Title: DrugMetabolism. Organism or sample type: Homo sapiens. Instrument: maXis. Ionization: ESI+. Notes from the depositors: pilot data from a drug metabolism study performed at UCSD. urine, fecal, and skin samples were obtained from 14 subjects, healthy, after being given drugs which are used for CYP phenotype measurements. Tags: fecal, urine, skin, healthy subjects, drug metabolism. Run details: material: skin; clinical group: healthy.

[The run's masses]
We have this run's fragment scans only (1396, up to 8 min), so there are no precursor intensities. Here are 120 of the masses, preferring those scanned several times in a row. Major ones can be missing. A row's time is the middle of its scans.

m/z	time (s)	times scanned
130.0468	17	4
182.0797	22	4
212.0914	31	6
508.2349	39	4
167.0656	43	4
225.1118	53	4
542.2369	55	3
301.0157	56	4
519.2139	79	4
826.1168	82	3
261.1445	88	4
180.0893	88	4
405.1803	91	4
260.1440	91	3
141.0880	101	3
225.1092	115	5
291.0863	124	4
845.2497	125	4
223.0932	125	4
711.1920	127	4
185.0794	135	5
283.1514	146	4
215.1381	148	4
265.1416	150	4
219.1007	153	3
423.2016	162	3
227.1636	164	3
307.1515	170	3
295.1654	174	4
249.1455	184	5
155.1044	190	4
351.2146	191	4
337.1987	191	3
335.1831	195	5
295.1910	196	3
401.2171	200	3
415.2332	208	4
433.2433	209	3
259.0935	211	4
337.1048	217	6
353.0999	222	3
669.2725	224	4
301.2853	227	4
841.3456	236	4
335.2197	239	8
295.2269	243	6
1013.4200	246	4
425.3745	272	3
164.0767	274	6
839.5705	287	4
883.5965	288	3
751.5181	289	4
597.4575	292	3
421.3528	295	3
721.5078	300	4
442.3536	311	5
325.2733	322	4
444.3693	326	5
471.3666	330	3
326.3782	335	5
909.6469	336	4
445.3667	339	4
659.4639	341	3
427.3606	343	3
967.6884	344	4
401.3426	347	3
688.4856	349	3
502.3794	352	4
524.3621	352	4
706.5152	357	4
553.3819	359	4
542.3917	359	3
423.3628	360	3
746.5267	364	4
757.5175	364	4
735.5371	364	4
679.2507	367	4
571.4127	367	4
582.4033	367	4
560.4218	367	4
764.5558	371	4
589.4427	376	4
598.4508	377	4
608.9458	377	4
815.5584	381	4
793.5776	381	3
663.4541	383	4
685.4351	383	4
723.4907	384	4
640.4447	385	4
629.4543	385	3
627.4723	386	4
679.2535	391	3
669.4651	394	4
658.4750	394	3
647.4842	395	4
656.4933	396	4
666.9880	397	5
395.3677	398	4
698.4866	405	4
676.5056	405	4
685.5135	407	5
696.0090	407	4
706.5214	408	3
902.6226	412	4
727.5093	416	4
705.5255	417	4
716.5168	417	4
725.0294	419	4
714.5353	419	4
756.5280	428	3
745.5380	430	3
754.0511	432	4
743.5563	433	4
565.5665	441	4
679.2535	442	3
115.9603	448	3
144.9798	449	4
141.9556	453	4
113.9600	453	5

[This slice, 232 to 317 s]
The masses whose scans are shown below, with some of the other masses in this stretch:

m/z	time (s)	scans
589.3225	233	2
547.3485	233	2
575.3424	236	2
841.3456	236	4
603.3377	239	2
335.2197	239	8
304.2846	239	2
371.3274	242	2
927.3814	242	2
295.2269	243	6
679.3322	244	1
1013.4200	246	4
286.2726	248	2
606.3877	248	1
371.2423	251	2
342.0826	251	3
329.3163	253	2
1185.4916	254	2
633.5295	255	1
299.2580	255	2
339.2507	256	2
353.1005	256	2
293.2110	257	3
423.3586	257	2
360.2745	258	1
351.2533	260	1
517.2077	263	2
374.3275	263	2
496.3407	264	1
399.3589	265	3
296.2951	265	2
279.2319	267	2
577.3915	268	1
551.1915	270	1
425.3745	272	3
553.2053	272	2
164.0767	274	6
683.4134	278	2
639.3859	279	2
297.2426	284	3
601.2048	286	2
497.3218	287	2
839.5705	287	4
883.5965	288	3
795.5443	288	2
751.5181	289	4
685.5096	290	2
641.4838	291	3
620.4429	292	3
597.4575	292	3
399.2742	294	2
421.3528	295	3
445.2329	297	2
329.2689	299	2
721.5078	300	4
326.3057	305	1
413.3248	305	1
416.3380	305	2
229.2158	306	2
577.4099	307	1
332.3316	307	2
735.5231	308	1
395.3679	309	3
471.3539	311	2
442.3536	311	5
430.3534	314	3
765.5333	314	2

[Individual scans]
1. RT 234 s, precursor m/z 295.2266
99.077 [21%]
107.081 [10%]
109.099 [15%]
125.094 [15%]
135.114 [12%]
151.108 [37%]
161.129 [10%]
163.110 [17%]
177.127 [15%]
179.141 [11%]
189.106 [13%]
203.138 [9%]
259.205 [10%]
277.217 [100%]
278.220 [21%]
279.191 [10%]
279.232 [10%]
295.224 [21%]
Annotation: The ion is C18H31O3+.
Annotated peaks:
295.224 C18H31O3+ precursor
277.217 C18H29O2+ (H2O lost)
259.205 C18H27O+ (2 H2O lost)
179.141 C12H19O+ (C6H12O2 lost)
177.127 C12H17O+ (C6H14O2 lost)
163.110 C11H15O+ (C7H16O2 lost)
125.094 C8H13O+ (C10H18O2 lost)

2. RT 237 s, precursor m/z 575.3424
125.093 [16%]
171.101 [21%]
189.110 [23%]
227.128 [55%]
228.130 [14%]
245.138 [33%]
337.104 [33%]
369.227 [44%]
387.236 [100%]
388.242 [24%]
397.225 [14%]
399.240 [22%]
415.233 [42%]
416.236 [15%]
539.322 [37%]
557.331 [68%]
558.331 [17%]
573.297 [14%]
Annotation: Likely formula C29H50O11 ([M+H]+, ion C29H51O11+). Likely class: Glycerolipids.
Annotated peaks:
557.331 C29H49O10+ (H2O lost)
539.322 C29H47O9+ (2 H2O lost)
415.233 C21H35O8+ (C8H16O3 lost)
399.240 C21H35O7+ (C8H16O4 lost)
387.236 C20H35O7+ (C9H16O4 lost)
369.227 C20H33O6+
245.138 C12H21O5+
227.128 C12H19O4+
189.110 C9H17O4+
171.101 C9H15O3+

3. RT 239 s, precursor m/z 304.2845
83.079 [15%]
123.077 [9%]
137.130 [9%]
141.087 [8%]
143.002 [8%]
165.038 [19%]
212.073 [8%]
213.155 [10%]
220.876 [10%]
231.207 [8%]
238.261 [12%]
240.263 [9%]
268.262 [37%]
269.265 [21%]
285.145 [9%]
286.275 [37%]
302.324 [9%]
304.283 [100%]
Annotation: Ion formula probably C17H38NO3+.

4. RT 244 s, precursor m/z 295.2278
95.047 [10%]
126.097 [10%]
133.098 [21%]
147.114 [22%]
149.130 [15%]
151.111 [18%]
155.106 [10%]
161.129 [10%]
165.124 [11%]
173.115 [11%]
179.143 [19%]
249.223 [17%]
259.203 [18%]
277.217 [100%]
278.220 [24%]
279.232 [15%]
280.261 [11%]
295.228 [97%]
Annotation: The ion is C18H31O3+.
Annotated peaks:
295.228 C18H31O3+ precursor
277.217 C18H29O2+ (H2O lost)
259.203 C18H27O+ (2 H2O lost)
179.143 C12H19O+ (C6H12O2 lost)
173.115 C9H17O3+ (C9H14 lost)
155.106 C9H15O2+ (C9H16O lost)
151.111 C10H15O+ (C8H16O2 lost)
95.047 C6H7O+

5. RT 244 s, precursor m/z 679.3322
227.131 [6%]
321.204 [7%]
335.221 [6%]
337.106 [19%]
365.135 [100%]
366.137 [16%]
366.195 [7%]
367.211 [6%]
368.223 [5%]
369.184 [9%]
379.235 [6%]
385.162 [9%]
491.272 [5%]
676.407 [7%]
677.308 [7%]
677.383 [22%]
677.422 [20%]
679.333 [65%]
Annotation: Candidate ion formulas, none certain: C35H51O13+ 0.16.

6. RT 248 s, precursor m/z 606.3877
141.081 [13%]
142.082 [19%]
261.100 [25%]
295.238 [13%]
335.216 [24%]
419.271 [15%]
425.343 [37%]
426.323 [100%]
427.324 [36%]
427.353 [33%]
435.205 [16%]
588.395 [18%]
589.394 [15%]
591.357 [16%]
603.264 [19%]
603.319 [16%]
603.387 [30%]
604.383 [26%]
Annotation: Precursor loses C6H12O6 to 426.323.

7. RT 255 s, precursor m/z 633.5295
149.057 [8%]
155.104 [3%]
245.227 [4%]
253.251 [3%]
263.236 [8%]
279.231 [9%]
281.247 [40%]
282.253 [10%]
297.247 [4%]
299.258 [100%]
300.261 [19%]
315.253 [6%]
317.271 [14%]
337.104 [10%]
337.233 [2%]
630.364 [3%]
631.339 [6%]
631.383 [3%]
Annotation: The ion is C36H73O8+.
Annotated peaks:
315.253 C18H35O4+
299.258 C18H35O3+
281.247 C18H33O2+
279.231 C18H31O2+
263.236 C18H31O+
245.227 C18H29+

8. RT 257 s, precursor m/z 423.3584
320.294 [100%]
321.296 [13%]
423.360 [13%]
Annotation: [M+H]+ of C25H46N2O3; a weak lead is CCCCCC=CCC=CCCCCCCCC(=O)NCCC[N+](C)(C)CC(=O)[O-] or something close to it.
Annotated peaks:
423.360 C25H47N2O3+ precursor
320.294 C21H38NO+ (C4H9NO2 lost)

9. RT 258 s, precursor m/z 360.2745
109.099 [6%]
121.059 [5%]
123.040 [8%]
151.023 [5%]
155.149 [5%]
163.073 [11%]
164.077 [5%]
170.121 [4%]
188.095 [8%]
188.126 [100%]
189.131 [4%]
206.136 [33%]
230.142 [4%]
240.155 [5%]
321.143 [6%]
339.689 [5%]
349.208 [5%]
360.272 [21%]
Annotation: Likely formula C19H37NO5 ([M+H]+, ion C19H38NO5+).
Annotated peaks:
360.272 C19H38NO5+ precursor
206.136 C9H20NO4+ (C10H18O lost)
188.126 C9H18NO3+ (C10H20O2 lost)
163.073 C10H11O2+

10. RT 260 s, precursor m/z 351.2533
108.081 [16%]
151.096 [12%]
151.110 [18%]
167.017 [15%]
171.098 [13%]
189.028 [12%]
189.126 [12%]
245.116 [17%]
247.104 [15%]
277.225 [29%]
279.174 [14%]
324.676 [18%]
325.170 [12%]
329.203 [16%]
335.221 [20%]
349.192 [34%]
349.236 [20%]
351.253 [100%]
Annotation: Ion formula probably C21H35O4+. A better scan would help confirm this.

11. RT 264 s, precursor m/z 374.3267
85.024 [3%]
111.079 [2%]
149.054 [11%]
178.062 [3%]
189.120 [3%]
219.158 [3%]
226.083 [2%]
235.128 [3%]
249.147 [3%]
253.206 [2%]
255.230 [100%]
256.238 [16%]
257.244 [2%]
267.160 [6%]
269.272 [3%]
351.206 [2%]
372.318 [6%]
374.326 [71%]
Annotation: Likely formula C21H44NO4 ([M]+, ion C21H44NO4+).
Annotated peaks:
374.326 C21H44NO4+ precursor
255.230 C16H31O2+ (C5H13NO2 lost)
Chance of each structure for C21H44NO4 [M]+:
bis(2-hydroxyethyl)-methyl-(2-tetradecanoyloxyethyl)azanium, CCCCCCCCCCCCCC(=O)OCC[N+](C)(CCO)CCO, p=0.51
none of these, p=0.49

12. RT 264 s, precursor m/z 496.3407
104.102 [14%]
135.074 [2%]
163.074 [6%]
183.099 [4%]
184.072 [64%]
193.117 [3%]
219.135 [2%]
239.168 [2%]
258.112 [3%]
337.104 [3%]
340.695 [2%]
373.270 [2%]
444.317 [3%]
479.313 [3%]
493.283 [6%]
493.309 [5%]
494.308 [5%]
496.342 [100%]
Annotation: The ion is C24H51NO7P+.
Annotated peaks:
496.342 C24H51NO7P+ precursor
479.313 C24H48O7P+ (NH3 lost)
184.072 C5H15NO4P+
183.099 C10H15O3+
163.074 C10H11O2+

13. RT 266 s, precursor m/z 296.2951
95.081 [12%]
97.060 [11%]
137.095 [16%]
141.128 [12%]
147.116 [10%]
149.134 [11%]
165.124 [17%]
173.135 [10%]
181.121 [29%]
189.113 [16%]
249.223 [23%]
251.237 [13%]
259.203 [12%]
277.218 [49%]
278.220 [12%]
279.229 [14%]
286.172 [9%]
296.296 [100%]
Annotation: Precursor loses C2H7N to 251.237. By mass alone: 141.128 C9H17O+.

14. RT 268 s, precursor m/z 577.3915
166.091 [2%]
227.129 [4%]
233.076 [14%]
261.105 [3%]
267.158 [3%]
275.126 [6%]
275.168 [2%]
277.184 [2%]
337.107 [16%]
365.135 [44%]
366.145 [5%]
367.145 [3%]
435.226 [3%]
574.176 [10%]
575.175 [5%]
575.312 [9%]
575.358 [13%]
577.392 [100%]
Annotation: Ion formula probably C28H58NaO10+. Another ion of the same compound would help confirm this.

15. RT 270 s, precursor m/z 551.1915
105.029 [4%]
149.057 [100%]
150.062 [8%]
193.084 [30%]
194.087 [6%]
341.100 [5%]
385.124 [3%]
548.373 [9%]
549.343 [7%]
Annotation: Likely formula C30H30O10 ([M+H]+, ion C30H31O10+).
Annotated peaks:
341.100 C19H17O6+
193.084 C11H13O3+
149.057 C9H9O2+
Chance of each structure for C30H30O10 [M+H]+:
O=C(OCCOCCOC(=O)c1ccccc1C(=O)OCCOCCOC(=O)c1ccccc1)c1ccccc1 (in silico), p=0.22
none of these, p=0.78

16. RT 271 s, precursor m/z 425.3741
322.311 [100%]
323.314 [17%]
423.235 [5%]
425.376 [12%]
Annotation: [M+H]+ of C25H48N2O3; a weak lead is CCCCCCCCC=CCCCCCCCC(=O)NCCC[N+](C)(C)CC(=O)[O-] or something close to it.
Annotated peaks:
425.376 C25H49N2O3+ precursor
322.311 C21H40NO+ (C4H9NO2 lost)

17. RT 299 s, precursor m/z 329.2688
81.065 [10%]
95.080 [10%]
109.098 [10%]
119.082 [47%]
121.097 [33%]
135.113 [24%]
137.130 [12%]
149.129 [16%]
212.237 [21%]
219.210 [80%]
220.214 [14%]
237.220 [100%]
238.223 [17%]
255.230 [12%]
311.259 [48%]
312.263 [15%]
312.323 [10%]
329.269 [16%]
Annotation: A weak lead: MG 16:1, C19H36O4, [M+H]+.
Annotated peaks:
329.269 C19H37O4+ precursor
311.259 C19H35O3+ (H2O lost)
255.230 C16H31O2+ (C3H6O2 lost)
237.220 C16H29O+ (C3H8O3 lost)
219.210 C16H27+

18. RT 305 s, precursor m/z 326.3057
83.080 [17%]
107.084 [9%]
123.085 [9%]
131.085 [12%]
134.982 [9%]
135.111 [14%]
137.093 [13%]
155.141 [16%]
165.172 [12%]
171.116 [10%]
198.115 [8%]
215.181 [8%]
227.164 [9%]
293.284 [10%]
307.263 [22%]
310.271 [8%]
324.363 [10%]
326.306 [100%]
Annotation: Ion formula probably C20H40NO2+.

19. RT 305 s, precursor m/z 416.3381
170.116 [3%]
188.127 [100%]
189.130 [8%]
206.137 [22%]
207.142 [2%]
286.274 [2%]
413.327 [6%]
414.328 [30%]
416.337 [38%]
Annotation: Likely formula C23H45NO5 ([M+H]+, ion C23H46NO5+). Likely class: Fatty Acyls.
Annotated peaks:
416.337 C23H46NO5+ precursor
206.137 C9H20NO4+
188.127 C9H18NO3+
Chance of each structure for C23H45NO5 [M+H]+:
CCCCCCCCCCCCCC(=O)OCCCNC(=O)C(O)C(C)(C)CO (in silico), p=0.20
none of these, p=0.80

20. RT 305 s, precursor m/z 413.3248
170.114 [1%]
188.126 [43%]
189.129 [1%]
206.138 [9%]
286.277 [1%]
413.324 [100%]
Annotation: Ion formula probably C22H46NaO5+. Another ion of the same compound would help confirm this.

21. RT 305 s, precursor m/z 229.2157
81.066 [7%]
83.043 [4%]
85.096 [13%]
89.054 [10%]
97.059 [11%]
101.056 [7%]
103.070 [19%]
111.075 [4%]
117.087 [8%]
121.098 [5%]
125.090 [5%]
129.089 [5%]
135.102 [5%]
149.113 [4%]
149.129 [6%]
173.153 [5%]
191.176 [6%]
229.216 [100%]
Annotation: The ion is C14H29O2+. A better scan would help confirm this.

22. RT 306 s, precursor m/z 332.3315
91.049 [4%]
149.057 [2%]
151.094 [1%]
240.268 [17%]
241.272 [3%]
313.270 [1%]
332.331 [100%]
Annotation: Likely Benzyl-dimethyl-tetradecylammonium, CCCCCCCCCCCCCC[N+](C)(C)Cc1ccccc1 or a close isomer (C23H42N, [M]+). Likely class: Benzene and substituted derivatives. A better scan would help confirm this.
Annotated peaks:
332.331 C23H42N+ precursor
240.268 C16H34N+ (C7H8 lost)
Chance of each structure:
Benzyl-dimethyl-tetradecylammonium, CCCCCCCCCCCCCC[N+](C)(C)Cc1ccccc1 as [M]+, p=0.39
N-benzylhexadecan-1-amine, CCCCCCCCCCCCCCCCNCc1ccccc1 as [M+H]+, p=0.04
Piptamine(antibiotic), CCCCCCCCCCCCCCCN(C)Cc1ccccc1 as [M+H]+, p=0.04
benzyl-dodecyl-diethylazanium, CCCCCCCCCCCC[N+](CC)(CC)Cc1ccccc1 as [M]+, p=0.03
none of these, p=0.50

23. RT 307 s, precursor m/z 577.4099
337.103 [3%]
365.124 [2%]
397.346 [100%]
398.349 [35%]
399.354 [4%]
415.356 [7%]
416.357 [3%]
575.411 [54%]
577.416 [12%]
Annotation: Ion formula probably C34H57O7+. A better scan would help confirm this.
Annotated peaks:
415.356 C28H47O2+ (C6H10O5 lost)
397.346 C28H45O+ (C6H12O6 lost)
Chance of each structure for C34H56O7 [M+H]+:
CC1CCC2(CC3CC4C5CCC6CC(OC7OC(CO)C(O)C(O)C7O)CCC6(C)C5CCC4(C)C3C2C)OC1, p=0.16
CC(C)C(C)CCC(C)C1CCC2C3CC=C4CC(OC5OC(CO)C(O)C(O)C5O)CCC4(C)C3C(=O)CC12C, p=0.10
none of these, p=0.74

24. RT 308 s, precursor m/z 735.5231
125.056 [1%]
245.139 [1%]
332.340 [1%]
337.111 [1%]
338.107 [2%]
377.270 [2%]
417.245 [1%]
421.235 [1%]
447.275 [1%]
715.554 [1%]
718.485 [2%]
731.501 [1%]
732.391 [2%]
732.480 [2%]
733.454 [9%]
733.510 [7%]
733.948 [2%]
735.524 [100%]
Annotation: Ion formula probably C37H76NaO12+. Another ion of the same compound would help confirm this.

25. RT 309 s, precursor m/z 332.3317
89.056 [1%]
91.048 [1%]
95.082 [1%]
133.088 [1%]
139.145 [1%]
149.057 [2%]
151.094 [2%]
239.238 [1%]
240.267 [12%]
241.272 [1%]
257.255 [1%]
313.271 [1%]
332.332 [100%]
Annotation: [M]+ of C23H42N: Benzyl-dimethyl-tetradecylammonium, CCCCCCCCCCCCCC[N+](C)(C)Cc1ccccc1, or an isomer much like it.
Annotated peaks:
332.332 C23H42N+ precursor
240.267 C16H34N+ (C7H8 lost)
Chance of each structure for C23H42N [M]+:
Benzyl-dimethyl-tetradecylammonium, CCCCCCCCCCCCCC[N+](C)(C)Cc1ccccc1, p=0.47
benzyl-dodecyl-diethylazanium, CCCCCCCCCCCC[N+](CC)(CC)Cc1ccccc1, p=0.03
none of these, p=0.50

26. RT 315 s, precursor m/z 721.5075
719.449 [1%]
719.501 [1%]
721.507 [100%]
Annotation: The ion is C36H74NaO12+. Another ion of the same compound would help confirm this.

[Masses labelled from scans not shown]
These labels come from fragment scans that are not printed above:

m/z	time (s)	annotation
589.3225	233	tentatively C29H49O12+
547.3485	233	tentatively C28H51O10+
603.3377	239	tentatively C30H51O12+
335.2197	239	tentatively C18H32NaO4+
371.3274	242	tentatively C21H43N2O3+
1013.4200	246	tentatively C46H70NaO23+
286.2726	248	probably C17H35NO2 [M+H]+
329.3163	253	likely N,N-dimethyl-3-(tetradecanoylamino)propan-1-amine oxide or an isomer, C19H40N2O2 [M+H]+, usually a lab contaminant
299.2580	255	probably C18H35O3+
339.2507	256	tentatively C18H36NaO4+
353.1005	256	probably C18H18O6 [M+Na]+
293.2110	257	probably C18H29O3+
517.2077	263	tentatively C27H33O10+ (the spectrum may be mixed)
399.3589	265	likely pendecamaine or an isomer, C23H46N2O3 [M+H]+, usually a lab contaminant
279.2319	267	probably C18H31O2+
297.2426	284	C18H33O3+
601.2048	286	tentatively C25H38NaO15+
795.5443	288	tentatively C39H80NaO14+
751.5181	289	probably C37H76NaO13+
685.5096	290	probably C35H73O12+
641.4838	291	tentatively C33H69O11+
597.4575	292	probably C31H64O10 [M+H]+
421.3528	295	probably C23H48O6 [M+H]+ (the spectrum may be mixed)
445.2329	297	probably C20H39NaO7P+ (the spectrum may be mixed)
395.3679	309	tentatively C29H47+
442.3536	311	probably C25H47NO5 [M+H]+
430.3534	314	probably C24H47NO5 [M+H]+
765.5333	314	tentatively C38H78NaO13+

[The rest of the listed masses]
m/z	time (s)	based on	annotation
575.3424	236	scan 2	probably C29H50O11 [M+H]+
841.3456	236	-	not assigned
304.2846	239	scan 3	tentatively C17H38NO3+
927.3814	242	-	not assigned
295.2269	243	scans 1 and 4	C18H31O3+
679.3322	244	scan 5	not assigned
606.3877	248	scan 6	not assigned
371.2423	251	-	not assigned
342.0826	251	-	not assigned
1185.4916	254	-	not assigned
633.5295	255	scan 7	C36H73O8+
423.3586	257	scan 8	tentatively CCCCCC=CCC=CCCCCCCCC(=O)NCCC[N+](C)(C)CC(=O)[O-] or an isomer, C25H46N2O3 [M+H]+
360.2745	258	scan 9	probably C19H37NO5 [M+H]+
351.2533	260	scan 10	tentatively C21H35O4+
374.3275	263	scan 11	probably C21H44NO4 [M]+
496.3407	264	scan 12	C24H51NO7P+
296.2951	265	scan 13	not assigned
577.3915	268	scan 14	tentatively C28H58NaO10+
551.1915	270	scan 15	probably C30H30O10 [M+H]+
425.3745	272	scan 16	tentatively CCCCCCCCC=CCCCCCCCC(=O)NCCC[N+](C)(C)CC(=O)[O-] or an isomer, C25H48N2O3 [M+H]+, usually a lab contaminant
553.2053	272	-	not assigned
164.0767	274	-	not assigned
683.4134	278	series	probably a PEG-type polymer or detergent, in a series with steps of C2H4O
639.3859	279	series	probably a PEG-type polymer or detergent, in a series with steps of C2H4O
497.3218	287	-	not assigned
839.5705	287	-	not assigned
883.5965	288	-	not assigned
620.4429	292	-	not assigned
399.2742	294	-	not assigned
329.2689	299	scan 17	tentatively MG 16:1, C19H36O4 [M+H]+
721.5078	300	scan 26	probably C36H74NaO12+
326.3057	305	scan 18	tentatively C20H40NO2+
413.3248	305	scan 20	tentatively C22H46NaO5+
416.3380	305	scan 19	probably C23H45NO5 [M+H]+
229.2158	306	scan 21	probably C14H29O2+
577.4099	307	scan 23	tentatively C34H57O7+
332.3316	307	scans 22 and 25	likely Benzyl-dimethyl-tetradecylammonium or an isomer, C23H42N [M]+, usually a lab contaminant
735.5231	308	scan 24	tentatively C37H76NaO12+
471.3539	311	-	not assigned